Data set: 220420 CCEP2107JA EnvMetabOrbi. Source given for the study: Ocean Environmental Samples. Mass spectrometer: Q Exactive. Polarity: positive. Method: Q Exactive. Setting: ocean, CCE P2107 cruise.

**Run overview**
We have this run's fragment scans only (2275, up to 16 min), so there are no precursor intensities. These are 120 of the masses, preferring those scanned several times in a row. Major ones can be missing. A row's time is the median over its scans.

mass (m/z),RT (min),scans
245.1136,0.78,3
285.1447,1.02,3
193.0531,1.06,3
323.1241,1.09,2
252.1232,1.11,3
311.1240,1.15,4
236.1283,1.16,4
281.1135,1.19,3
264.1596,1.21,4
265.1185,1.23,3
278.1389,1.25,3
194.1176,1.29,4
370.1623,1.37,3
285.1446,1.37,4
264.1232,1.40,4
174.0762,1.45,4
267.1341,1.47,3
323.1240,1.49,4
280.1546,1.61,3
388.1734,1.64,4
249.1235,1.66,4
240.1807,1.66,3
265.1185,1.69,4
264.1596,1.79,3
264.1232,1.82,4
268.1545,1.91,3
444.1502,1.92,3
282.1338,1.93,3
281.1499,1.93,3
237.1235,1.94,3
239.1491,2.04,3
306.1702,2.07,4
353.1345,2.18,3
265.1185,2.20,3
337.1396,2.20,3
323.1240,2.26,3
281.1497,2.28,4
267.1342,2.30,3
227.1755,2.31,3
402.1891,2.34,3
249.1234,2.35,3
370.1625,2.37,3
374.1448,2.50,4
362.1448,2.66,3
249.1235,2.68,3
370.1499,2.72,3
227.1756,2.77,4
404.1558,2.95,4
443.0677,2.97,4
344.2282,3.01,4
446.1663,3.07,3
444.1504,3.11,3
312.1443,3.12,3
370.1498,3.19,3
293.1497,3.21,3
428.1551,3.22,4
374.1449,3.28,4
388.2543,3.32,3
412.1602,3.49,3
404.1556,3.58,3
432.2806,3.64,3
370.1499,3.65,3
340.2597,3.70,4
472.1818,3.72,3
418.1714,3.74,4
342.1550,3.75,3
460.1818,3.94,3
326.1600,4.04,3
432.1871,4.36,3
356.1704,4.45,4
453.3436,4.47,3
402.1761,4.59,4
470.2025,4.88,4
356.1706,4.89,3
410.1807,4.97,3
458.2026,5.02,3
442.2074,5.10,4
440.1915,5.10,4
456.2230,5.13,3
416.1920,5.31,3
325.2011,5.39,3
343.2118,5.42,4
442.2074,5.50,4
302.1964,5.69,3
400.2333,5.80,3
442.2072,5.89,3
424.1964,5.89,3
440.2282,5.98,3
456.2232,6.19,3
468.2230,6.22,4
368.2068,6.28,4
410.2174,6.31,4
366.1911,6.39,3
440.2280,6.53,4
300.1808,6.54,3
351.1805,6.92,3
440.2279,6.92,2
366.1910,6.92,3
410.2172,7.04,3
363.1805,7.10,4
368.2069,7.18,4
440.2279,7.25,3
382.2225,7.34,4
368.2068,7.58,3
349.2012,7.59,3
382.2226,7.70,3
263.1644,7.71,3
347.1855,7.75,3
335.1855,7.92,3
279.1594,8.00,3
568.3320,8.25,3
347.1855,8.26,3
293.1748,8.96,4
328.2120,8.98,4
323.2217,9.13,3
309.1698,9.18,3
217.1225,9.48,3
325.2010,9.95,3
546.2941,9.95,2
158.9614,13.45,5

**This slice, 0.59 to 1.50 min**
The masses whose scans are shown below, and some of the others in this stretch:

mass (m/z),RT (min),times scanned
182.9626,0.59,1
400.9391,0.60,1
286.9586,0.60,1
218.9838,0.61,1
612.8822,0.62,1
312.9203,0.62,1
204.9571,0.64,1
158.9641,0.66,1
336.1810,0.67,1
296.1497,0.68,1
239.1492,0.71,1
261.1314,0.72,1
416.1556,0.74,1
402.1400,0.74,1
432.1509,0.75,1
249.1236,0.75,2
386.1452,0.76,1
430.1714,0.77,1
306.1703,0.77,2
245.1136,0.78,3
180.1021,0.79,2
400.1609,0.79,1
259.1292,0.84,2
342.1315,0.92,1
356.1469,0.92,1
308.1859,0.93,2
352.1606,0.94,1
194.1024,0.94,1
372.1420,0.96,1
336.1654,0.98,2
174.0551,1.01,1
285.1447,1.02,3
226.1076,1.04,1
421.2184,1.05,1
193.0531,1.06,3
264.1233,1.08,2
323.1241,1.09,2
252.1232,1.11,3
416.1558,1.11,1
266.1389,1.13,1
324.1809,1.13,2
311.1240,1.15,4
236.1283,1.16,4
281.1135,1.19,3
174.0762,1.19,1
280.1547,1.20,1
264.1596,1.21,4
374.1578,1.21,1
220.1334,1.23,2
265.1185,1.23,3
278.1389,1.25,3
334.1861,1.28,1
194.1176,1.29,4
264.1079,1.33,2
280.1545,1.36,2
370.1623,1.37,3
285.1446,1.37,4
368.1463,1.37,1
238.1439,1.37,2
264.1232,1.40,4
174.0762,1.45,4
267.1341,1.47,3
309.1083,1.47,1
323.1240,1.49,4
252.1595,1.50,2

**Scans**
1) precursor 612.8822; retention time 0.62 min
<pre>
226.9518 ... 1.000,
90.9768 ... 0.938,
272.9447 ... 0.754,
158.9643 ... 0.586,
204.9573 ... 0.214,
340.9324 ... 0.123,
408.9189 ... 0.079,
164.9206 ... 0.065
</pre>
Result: Reads as inorganic or metal-containing ion.

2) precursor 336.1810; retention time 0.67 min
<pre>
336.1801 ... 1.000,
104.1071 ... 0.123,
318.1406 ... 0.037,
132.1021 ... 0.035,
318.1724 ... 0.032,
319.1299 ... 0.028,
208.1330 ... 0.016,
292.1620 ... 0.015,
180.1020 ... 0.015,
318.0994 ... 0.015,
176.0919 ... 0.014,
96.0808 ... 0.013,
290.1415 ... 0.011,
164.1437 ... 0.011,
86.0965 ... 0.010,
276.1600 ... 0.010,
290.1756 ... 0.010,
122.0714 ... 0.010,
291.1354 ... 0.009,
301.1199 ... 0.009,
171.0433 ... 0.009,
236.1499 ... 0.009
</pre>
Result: Best ion formula, uncertain: C18H26NO5+.
Annotated peaks: 336.1801 precursor | 290.1756 C17H24NO3+ (loss of CH2O2) | 276.1600 C16H22NO3+ (loss of C2H4O2) | 236.1499 C10H22NO5+ | 208.1330 C12H18NO2+ | 180.1020 C10H14NO2+ | 176.0919 C7H14NO4+ | 171.0433 C11H7O2+ | 164.1437 C11H18N+ | 132.1021 C6H14NO2+ | 104.1071 C5H14NO+ | 96.0808 C6H10N+ | 86.0965 C5H12N+

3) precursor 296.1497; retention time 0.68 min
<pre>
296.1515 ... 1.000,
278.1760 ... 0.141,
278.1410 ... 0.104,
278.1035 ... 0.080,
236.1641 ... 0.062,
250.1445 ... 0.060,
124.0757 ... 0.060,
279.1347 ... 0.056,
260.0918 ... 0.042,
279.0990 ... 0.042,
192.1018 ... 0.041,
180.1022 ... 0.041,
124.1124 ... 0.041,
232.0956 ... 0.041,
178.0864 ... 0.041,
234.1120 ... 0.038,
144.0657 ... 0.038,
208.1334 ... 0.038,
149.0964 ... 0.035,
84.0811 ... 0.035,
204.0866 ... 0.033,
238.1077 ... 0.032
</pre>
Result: Best ion formula, uncertain: C15H22NO5+.
Annotated peaks: 296.1515 precursor | 250.1445 C14H20NO3+ (loss of CH2O2) | 238.1077 C12H16NO4+ (loss of C3H6O) | 234.1120 C13H16NO3+ (loss of C2H6O2) | 208.1334 C12H18NO2+ (loss of C3H4O3) | 204.0866 C8H14NO5+ (loss of C7H8) | 192.1018 C11H14NO2+ | 180.1022 C10H14NO2+ | 178.0864 C10H12NO2+ | 149.0964 C10H13O+ | 144.0657 C6H10NO3+ | 124.1124 C8H14N+ | 124.0757 C7H10NO+ | 84.0811 C5H10N+

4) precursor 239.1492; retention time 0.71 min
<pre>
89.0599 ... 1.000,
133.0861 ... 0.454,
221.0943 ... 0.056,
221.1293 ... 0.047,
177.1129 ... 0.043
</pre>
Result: Likely pentaethylene glycol, OCCOCCOCCOCCOCCO or a close isomer (C10H22O6, [M+H]+). Likely class: Organooxygen compounds.
Annotated peaks: 177.1129 C8H17O4+ (loss of C2H6O2) | 133.0861 C6H13O3+ | 89.0599 C4H9O2+
Candidates for C10H22O6 [M+H]+, with the chance of each: pentaethylene glycol, OCCOCCOCCOCCOCCO 0.42 | not listed 0.58

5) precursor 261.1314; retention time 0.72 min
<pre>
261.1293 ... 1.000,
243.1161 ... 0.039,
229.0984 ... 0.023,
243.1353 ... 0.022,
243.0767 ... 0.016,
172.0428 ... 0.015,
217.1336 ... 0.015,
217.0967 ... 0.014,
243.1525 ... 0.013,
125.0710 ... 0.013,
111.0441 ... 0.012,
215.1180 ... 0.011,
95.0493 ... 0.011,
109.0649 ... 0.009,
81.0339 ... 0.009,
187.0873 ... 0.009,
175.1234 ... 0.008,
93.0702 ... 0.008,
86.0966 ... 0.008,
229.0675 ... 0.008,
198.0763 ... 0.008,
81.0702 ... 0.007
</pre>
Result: Elutes with scan 4, and together they fit one molecule, C10H22O6, as [M+H]+ there and [M+Na]+ here. Without that clue: Fragments with one fitting formula: 125.0710 C6H9N2O+, 111.0441 C6H7O2+, 109.0649 C7H9O+, 95.0493 C6H7O+, 93.0702 C7H9+, 86.0966 C5H12N+, 81.0702 C6H9+, 81.0339 C5H5O+. Possible markers: 86.0966 (leucine or isoleucine immonium).

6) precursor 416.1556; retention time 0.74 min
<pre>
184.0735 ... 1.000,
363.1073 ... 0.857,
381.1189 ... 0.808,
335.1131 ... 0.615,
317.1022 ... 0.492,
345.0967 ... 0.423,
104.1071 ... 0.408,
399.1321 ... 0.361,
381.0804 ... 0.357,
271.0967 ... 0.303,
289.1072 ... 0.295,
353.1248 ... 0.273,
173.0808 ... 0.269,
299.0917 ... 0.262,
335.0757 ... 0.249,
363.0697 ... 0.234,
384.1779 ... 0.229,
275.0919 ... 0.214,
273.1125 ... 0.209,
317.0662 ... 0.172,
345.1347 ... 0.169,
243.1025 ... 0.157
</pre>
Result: Neutral losses: H2O + NH3 to 381.1189. Tentative formulas, best first: C18H26NO10+ 0.87. Assuming C18H26NO10+: peaks explained: 381.1189 C18H21O9+, 363.1073 C18H19O8+, 345.0967 C18H17O7+, 335.1131 C17H19O7+, 335.0757 C16H15O8+, 317.1022 C17H17O6+, 317.0662 C16H13O7+, 299.0917 C17H15O5+, 289.1072 C16H17O5+, 275.0919 C15H15O5+, 273.1125 C16H17O4+, 271.0967 C16H15O4+, 243.1025 C15H15O3+, 173.0808 C8H13O4+.

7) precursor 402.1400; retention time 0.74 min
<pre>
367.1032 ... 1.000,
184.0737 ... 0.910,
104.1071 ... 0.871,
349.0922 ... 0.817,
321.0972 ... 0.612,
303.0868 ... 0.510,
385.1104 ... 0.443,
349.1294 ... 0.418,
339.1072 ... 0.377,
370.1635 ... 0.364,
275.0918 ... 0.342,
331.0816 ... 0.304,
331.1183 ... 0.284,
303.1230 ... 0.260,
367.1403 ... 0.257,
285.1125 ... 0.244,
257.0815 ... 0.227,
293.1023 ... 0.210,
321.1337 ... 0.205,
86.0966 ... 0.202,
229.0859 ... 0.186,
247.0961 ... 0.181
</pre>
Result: Neutral losses: H2O + NH3 to 367.1032. Tentative formulas, best first: C17H24NO10+ 0.70. Assuming C17H24NO10+: peaks explained: 367.1032 C17H19O9+, 349.0922 C17H17O8+, 339.1072 C16H19O8+, 331.0816 C17H15O7+, 321.0972 C16H17O7+, 303.0868 C16H15O6+, 293.1023 C15H17O6+, 275.0918 C15H15O5+, 257.0815 C15H13O4+, 247.0961 C14H15O4+, 229.0859 C14H13O3+.

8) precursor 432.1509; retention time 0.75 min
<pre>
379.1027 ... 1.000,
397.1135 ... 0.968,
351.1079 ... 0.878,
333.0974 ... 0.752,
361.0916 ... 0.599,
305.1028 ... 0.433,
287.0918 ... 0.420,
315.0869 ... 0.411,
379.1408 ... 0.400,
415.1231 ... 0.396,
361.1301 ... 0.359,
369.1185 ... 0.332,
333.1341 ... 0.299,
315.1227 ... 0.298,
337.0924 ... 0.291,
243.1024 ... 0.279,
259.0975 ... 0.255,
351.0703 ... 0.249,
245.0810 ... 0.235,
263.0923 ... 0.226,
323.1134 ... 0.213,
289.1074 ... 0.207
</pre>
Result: Ion C18H26NO11+, likely [M+NH4]+ of C18H22O11; structure open.
Annotated peaks: 415.1231 C18H23O11+ (loss of NH3) | 397.1135 C18H21O10+ (loss of H2O + NH3) | 379.1027 C18H19O9+ (loss of 2 H2O + NH3) | 369.1185 C17H21O9+ (loss of CH5NO2) | 361.0916 C18H17O8+ | 351.1079 C17H19O8+ | 337.0924 C16H17O8+ | 333.0974 C17H17O7+ | 323.1134 C16H19O7+ | 315.0869 C17H15O6+ | 305.1028 C16H17O6+ | 289.1074 C16H17O5+ | 287.0918 C16H15O5+ | 263.0923 C14H15O5+ | 259.0975 C15H15O4+ | 243.1024 C15H15O3+

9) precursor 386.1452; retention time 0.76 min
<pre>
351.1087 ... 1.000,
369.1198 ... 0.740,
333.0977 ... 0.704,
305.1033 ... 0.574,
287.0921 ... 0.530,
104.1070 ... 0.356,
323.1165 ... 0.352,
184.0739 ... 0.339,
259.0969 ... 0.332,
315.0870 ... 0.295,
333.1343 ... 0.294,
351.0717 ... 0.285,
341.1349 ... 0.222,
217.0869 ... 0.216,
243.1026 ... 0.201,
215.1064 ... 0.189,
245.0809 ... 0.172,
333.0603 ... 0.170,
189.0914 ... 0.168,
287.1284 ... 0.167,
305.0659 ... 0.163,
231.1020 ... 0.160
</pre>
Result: Neutral losses: NH3 to 369.1198, H2O + NH3 to 351.1087. Fragments with one fitting formula: 104.1070 C5H14NO+. Possible markers: 104.1070 (choline).

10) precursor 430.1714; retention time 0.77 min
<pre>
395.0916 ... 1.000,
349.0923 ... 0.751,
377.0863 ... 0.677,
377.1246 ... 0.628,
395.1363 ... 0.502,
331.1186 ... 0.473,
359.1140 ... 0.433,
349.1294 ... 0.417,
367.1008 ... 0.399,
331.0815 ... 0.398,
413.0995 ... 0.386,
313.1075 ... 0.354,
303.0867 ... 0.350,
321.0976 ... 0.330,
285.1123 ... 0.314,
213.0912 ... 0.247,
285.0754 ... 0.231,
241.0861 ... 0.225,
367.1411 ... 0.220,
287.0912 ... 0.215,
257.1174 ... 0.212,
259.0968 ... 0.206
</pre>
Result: Ion C19H28NO10+, likely [M+NH4]+ of C19H24O10; structure open.
Annotated peaks: 377.1246 C19H21O8+ (loss of 2 H2O + NH3) | 359.1140 C19H19O7+ | 349.1294 C18H21O7+ | 349.0923 C17H17O8+ | 331.1186 C18H19O6+ | 331.0815 C17H15O7+ | 321.0976 C16H17O7+ | 313.1075 C18H17O5+ | 303.0867 C16H15O6+ | 287.0912 C16H15O5+ | 285.1123 C17H17O4+ | 285.0754 C16H13O5+ | 257.1174 C16H17O3+ | 213.0912 C14H13O2+

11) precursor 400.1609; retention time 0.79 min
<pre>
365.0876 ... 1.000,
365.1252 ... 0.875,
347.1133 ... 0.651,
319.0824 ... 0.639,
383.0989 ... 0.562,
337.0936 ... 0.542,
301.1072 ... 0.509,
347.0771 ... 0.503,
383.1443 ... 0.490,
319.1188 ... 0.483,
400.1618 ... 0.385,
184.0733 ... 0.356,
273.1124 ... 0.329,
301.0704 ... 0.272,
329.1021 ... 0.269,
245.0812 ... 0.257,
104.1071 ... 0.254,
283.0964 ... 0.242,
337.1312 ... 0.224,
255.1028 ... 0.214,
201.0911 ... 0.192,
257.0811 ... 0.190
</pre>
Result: Fragments with one fitting formula: 104.1071 C5H14NO+. Possible markers: 104.1071 (choline).

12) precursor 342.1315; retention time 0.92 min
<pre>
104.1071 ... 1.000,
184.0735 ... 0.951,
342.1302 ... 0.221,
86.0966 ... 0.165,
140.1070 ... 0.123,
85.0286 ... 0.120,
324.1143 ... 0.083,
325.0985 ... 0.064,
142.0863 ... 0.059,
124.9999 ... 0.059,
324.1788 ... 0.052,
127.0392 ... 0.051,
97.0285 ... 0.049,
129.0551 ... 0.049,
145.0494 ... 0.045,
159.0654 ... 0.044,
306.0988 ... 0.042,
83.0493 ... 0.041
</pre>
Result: Ion C12H25NO8P+, likely [M+H]+ of C12H24NO8P; structure open. Likely class: Glycerophospholipids.
Annotated peaks: 342.1302 precursor | 184.0735 C5H15NO4P+ | 159.0654 C7H11O4+ | 145.0494 C6H9O4+ | 142.0863 C7H12NO2+ | 140.1070 C8H14NO+ | 129.0551 C6H9O3+ | 127.0392 C6H7O3+ | 124.9999 C2H6O4P+ | 104.1071 C5H14NO+ | 97.0285 C5H5O2+ | 86.0966 C5H12N+ | 85.0286 C4H5O2+ | 83.0493 C5H7O+
Candidates for C12H24NO8P [M+H]+, with the chance of each: CC(=O)OCC(COP(=O)([O-])OCC[N+](C)(C)C)OC(C)=O 0.11 | not listed 0.89

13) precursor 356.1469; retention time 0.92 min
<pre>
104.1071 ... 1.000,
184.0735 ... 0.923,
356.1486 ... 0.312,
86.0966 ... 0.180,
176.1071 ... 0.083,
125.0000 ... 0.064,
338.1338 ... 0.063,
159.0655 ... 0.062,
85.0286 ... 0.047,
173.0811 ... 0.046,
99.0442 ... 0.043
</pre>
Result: Tentatively the lipid LPC 5:1;O (C13H26NO8P, [M+H]+).
Annotated peaks: 356.1486 precursor | 184.0735 C5H15NO4P+ | 176.1071 C11H14NO+ | 173.0811 C8H13O4+ | 159.0655 C7H11O4+ | 125.0000 C2H6O4P+ | 104.1071 C5H14NO+ | 99.0442 C5H7O2+ | 86.0966 C5H12N+ | 85.0286 C4H5O2+

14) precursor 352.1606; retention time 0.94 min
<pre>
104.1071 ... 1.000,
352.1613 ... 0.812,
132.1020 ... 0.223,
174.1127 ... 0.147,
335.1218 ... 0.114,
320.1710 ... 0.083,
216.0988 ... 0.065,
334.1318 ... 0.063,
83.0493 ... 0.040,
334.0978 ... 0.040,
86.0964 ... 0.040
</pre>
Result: Tentative formulas, best first: C14H26NO9+ 0.77. Assuming C14H26NO9+: assigned product ions: 174.1127 C8H16NO3+, 83.0493 C5H7O+.

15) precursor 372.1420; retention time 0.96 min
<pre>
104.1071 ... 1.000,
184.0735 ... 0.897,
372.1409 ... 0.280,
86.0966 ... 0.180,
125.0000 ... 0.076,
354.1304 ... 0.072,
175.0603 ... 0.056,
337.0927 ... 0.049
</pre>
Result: Ion C13H27NO9P+, likely [M+H]+ of C13H26NO9P; structure open. Likely class: Glycerophospholipids.
Annotated peaks: 372.1409 precursor | 184.0735 C5H15NO4P+ | 175.0603 C7H11O5+ | 125.0000 C2H6O4P+ | 104.1071 C5H14NO+ | 86.0966 C5H12N+

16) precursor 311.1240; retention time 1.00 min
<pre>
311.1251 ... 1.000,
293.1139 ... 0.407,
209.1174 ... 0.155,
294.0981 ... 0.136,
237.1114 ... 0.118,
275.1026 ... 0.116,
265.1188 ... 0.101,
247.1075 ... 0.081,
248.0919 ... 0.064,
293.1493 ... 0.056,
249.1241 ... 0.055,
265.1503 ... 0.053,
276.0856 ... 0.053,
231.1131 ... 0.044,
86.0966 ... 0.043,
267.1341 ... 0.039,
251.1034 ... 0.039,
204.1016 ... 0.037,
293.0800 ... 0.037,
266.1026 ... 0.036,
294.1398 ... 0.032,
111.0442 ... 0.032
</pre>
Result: Tentatively NC(=O)CCC(NC(Cc1ccc(O)cc1)C(=O)O)C(=O)O or a related isomer (C14H18N2O6, [M+H]+). Likely class: Carboxylic acids and derivatives.
Annotated peaks: 311.1251 precursor | 294.0981 C14H16NO6+ (loss of NH3) | 293.1139 C14H17N2O5+ (loss of H2O) | 275.1026 C14H15N2O4+ (loss of 2 H2O) | 267.1341 C13H19N2O4+ (loss of CO2) | 266.1026 C13H16NO5+ (loss of CH3NO) | 265.1188 C13H17N2O4+ (loss of CH2O2) | 251.1034 C12H15N2O4+ (loss of C2H4O2) | 249.1241 C13H17N2O3+ (loss of CH2O3) | 248.0919 C13H14NO4+ (loss of CH5NO2) | 247.1075 C13H15N2O3+ (loss of CH2O2 + H2O) | 231.1131 C13H15N2O2+ (loss of CH4O4) | 209.1174 C12H17O3+ | 204.1016 C12H14NO2+ | 111.0442 C6H7O2+ | 86.0966 C5H12N+

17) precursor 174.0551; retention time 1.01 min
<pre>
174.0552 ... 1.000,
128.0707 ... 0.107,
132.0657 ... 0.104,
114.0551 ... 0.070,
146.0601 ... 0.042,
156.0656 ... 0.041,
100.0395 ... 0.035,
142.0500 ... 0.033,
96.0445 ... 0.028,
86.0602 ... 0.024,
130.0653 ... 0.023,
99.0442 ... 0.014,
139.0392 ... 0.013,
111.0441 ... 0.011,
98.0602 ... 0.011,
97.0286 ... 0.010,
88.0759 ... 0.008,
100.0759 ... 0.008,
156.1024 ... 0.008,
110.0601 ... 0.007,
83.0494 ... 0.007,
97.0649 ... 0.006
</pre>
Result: Ion C10H8NO2+, likely [M+H]+ of C10H7NO2; structure open.

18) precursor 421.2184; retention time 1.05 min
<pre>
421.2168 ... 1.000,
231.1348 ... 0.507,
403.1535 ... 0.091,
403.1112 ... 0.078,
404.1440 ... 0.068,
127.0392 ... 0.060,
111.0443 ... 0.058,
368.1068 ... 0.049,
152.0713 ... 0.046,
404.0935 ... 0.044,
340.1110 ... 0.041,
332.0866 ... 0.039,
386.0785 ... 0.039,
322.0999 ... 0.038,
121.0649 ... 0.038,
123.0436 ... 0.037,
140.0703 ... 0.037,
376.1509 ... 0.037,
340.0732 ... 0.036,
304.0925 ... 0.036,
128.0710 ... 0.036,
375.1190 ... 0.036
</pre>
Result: Fragments with one fitting formula: 140.0703 C7H10NO2+, 128.0710 C6H10NO2+, 127.0392 C6H7O3+, 121.0649 C8H9O+, 111.0443 C6H7O2+.

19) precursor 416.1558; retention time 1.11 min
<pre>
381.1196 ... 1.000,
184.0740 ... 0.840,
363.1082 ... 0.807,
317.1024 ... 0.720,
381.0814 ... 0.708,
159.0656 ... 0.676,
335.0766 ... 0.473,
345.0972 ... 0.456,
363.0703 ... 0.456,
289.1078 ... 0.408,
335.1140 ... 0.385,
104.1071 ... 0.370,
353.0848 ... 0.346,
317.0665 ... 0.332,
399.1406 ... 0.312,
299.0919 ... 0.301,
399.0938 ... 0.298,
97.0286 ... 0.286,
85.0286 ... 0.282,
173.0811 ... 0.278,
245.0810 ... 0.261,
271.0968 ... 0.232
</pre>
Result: Neutral losses: H2O + NH3 to 381.1196. Fragments with one fitting formula: 173.0811 C8H13O4+, 159.0656 C7H11O4+, 104.1071 C5H14NO+, 97.0286 C5H5O2+, 85.0286 C4H5O2+. Possible markers: 104.1071 (choline).

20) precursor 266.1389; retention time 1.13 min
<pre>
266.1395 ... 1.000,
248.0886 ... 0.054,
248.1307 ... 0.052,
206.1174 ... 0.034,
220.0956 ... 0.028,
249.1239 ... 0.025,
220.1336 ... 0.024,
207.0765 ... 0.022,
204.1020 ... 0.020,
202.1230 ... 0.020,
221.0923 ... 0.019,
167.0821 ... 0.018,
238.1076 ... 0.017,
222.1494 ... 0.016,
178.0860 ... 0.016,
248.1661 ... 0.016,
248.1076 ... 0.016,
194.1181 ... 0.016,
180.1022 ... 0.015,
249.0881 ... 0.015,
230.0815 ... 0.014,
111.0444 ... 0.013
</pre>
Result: Best ion formula, uncertain: C14H20NO4+. This scan alone may not settle the call.
Annotated peaks: 266.1395 precursor | 238.1076 C12H16NO4+ (loss of C2H4) | 222.1494 C13H20NO2+ (loss of CO2) | 220.1336 C13H18NO2+ (loss of CH2O2) | 206.1174 C12H16NO2+ (loss of C2H4O2) | 204.1020 C12H14NO2+ (loss of C2H6O2) | 202.1230 C13H16NO+ (loss of CH2O2 + H2O) | 194.1181 C11H16NO2+ (loss of C3H4O2) | 180.1022 C10H14NO2+ (loss of C4H6O2) | 178.0860 C10H12NO2+ (loss of C4H8O2) | 111.0444 C6H7O2+

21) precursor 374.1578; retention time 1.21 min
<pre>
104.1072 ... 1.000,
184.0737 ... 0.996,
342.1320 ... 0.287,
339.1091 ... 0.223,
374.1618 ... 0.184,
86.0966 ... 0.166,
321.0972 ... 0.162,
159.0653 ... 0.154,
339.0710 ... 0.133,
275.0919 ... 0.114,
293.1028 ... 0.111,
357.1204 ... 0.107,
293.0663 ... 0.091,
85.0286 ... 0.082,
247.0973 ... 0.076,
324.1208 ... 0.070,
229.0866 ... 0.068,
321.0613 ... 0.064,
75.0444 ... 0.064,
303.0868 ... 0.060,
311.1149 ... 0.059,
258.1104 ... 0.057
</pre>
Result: Neutral losses: CH4O to 342.1320. Fragments with one fitting formula: 159.0653 C7H11O4+, 104.1072 C5H14NO+, 86.0966 C5H12N+, 85.0286 C4H5O2+, 75.0444 C3H7O2+. Possible markers: 104.1072 (choline). Tentative formulas, best first: C15H29KNO7+ 0.08.

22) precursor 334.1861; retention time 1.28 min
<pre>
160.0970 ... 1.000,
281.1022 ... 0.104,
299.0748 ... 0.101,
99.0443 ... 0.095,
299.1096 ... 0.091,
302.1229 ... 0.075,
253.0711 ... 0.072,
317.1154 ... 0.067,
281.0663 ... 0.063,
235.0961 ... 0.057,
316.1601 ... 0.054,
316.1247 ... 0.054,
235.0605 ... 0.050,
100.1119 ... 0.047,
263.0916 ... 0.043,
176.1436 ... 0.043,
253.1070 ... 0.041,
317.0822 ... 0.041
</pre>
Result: Best ion formula, uncertain: C15H28NO7+.
Annotated peaks: 253.1070 C13H17O5+ | 235.0961 C13H15O4+ | 176.1436 C12H18N+ | 160.0970 C7H14NO3+ | 100.1119 C6H14N+ | 99.0443 C5H7O2+

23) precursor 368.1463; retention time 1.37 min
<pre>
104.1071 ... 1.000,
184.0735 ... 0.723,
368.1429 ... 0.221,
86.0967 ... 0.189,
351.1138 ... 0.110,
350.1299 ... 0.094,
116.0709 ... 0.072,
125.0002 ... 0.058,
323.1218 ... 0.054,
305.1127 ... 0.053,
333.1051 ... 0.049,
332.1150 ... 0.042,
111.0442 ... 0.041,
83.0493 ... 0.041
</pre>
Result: Fragments with one fitting formula: 116.0709 C5H10NO2+, 104.1071 C5H14NO+, 86.0967 C5H12N+. Possible markers: 104.1071 (choline).

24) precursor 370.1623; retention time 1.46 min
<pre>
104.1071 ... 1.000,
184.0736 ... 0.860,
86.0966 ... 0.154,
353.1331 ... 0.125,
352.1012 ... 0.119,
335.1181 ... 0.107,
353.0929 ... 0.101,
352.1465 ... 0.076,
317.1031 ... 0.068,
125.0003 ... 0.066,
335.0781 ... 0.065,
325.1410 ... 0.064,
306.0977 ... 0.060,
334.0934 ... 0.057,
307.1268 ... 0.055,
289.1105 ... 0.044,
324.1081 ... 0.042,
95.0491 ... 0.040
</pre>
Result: Tentatively the lipid LPC 6:1;O (C14H28NO8P, [M+H]+).
Annotated peaks: 325.1410 C13H26O7P+ (loss of CH3NO) | 184.0736 C5H15NO4P+ | 125.0003 C2H6O4P+ | 104.1071 C5H14NO+ | 95.0491 C6H7O+ | 86.0966 C5H12N+

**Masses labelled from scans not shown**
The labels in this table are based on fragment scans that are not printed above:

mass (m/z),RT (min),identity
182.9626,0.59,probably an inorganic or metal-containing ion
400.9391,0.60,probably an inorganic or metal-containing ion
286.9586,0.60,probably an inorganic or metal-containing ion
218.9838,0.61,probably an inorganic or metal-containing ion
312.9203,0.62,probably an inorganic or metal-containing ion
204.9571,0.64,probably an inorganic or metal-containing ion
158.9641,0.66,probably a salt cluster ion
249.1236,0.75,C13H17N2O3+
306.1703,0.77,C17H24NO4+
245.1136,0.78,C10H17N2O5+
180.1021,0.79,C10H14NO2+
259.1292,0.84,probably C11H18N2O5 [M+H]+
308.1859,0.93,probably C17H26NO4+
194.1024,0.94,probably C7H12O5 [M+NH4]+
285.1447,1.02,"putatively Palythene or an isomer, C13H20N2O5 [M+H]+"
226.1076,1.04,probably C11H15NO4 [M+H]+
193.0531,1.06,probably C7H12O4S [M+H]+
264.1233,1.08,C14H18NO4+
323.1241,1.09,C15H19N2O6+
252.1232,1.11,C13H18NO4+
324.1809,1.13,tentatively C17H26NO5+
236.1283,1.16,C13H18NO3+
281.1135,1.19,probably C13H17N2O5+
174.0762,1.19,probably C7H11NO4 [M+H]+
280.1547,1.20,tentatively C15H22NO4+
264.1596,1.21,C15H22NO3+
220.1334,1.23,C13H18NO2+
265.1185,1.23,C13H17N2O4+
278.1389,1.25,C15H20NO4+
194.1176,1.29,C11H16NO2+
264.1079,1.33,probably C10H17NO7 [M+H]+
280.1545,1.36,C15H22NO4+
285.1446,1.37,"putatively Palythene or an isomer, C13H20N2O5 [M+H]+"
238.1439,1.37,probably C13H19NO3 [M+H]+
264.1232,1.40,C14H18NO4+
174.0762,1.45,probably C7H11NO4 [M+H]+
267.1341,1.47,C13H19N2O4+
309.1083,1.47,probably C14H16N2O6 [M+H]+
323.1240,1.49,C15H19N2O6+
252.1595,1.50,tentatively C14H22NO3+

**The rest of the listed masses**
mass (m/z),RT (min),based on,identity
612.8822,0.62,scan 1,probably an inorganic or metal-containing ion
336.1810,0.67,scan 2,tentatively C18H26NO5+
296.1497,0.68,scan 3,tentatively C15H22NO5+
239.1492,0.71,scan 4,"likely pentaethylene glycol or an isomer, C10H22O6 [M+H]+, usually a lab contaminant"
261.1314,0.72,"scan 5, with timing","probably [M+Na]+ of the molecule that gives 239.1492 (likely pentaethylene glycol or an isomer), usually a lab contaminant"
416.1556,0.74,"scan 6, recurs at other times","unknown (perhaps background, or a peak's tail)"
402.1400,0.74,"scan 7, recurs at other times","unknown (perhaps background, or a peak's tail)"
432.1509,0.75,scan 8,probably C18H22O11 [M+NH4]+
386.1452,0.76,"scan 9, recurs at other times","unknown (perhaps background, or a peak's tail)"
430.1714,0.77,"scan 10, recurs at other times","probably C19H24O10 [M+NH4]+ (perhaps background, or a peak's tail)"
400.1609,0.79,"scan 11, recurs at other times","unknown (perhaps background, or a peak's tail)"
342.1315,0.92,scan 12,probably C12H24NO8P [M+H]+
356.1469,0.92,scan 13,"tentatively LPC 5:1;O, C13H26NO8P [M+H]+"
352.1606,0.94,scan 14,unknown
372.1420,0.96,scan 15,probably C13H26NO9P [M+H]+
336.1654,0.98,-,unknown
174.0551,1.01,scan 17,probably C10H7NO2 [M+H]+
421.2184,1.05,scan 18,unknown
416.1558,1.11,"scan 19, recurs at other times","unknown (perhaps background, or a peak's tail)"
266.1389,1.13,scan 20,tentatively C14H20NO4+
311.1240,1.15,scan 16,"tentatively NC(=O)CCC(NC(Cc1ccc(O)cc1)C(=O)O)C(=O)O or an isomer, C14H18N2O6 [M+H]+"
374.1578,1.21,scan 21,unknown
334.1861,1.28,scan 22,tentatively C15H28NO7+
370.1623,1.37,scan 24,"tentatively LPC 6:1;O, C14H28NO8P [M+H]+"
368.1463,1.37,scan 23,unknown

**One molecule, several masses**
- At 0.71 min, 2 masses probably come from one molecule, likely pentaethylene glycol or an isomer (C10H22O6), usually a lab contaminant: 239.1492 [M+H]+ and 261.1314 [M+Na]+.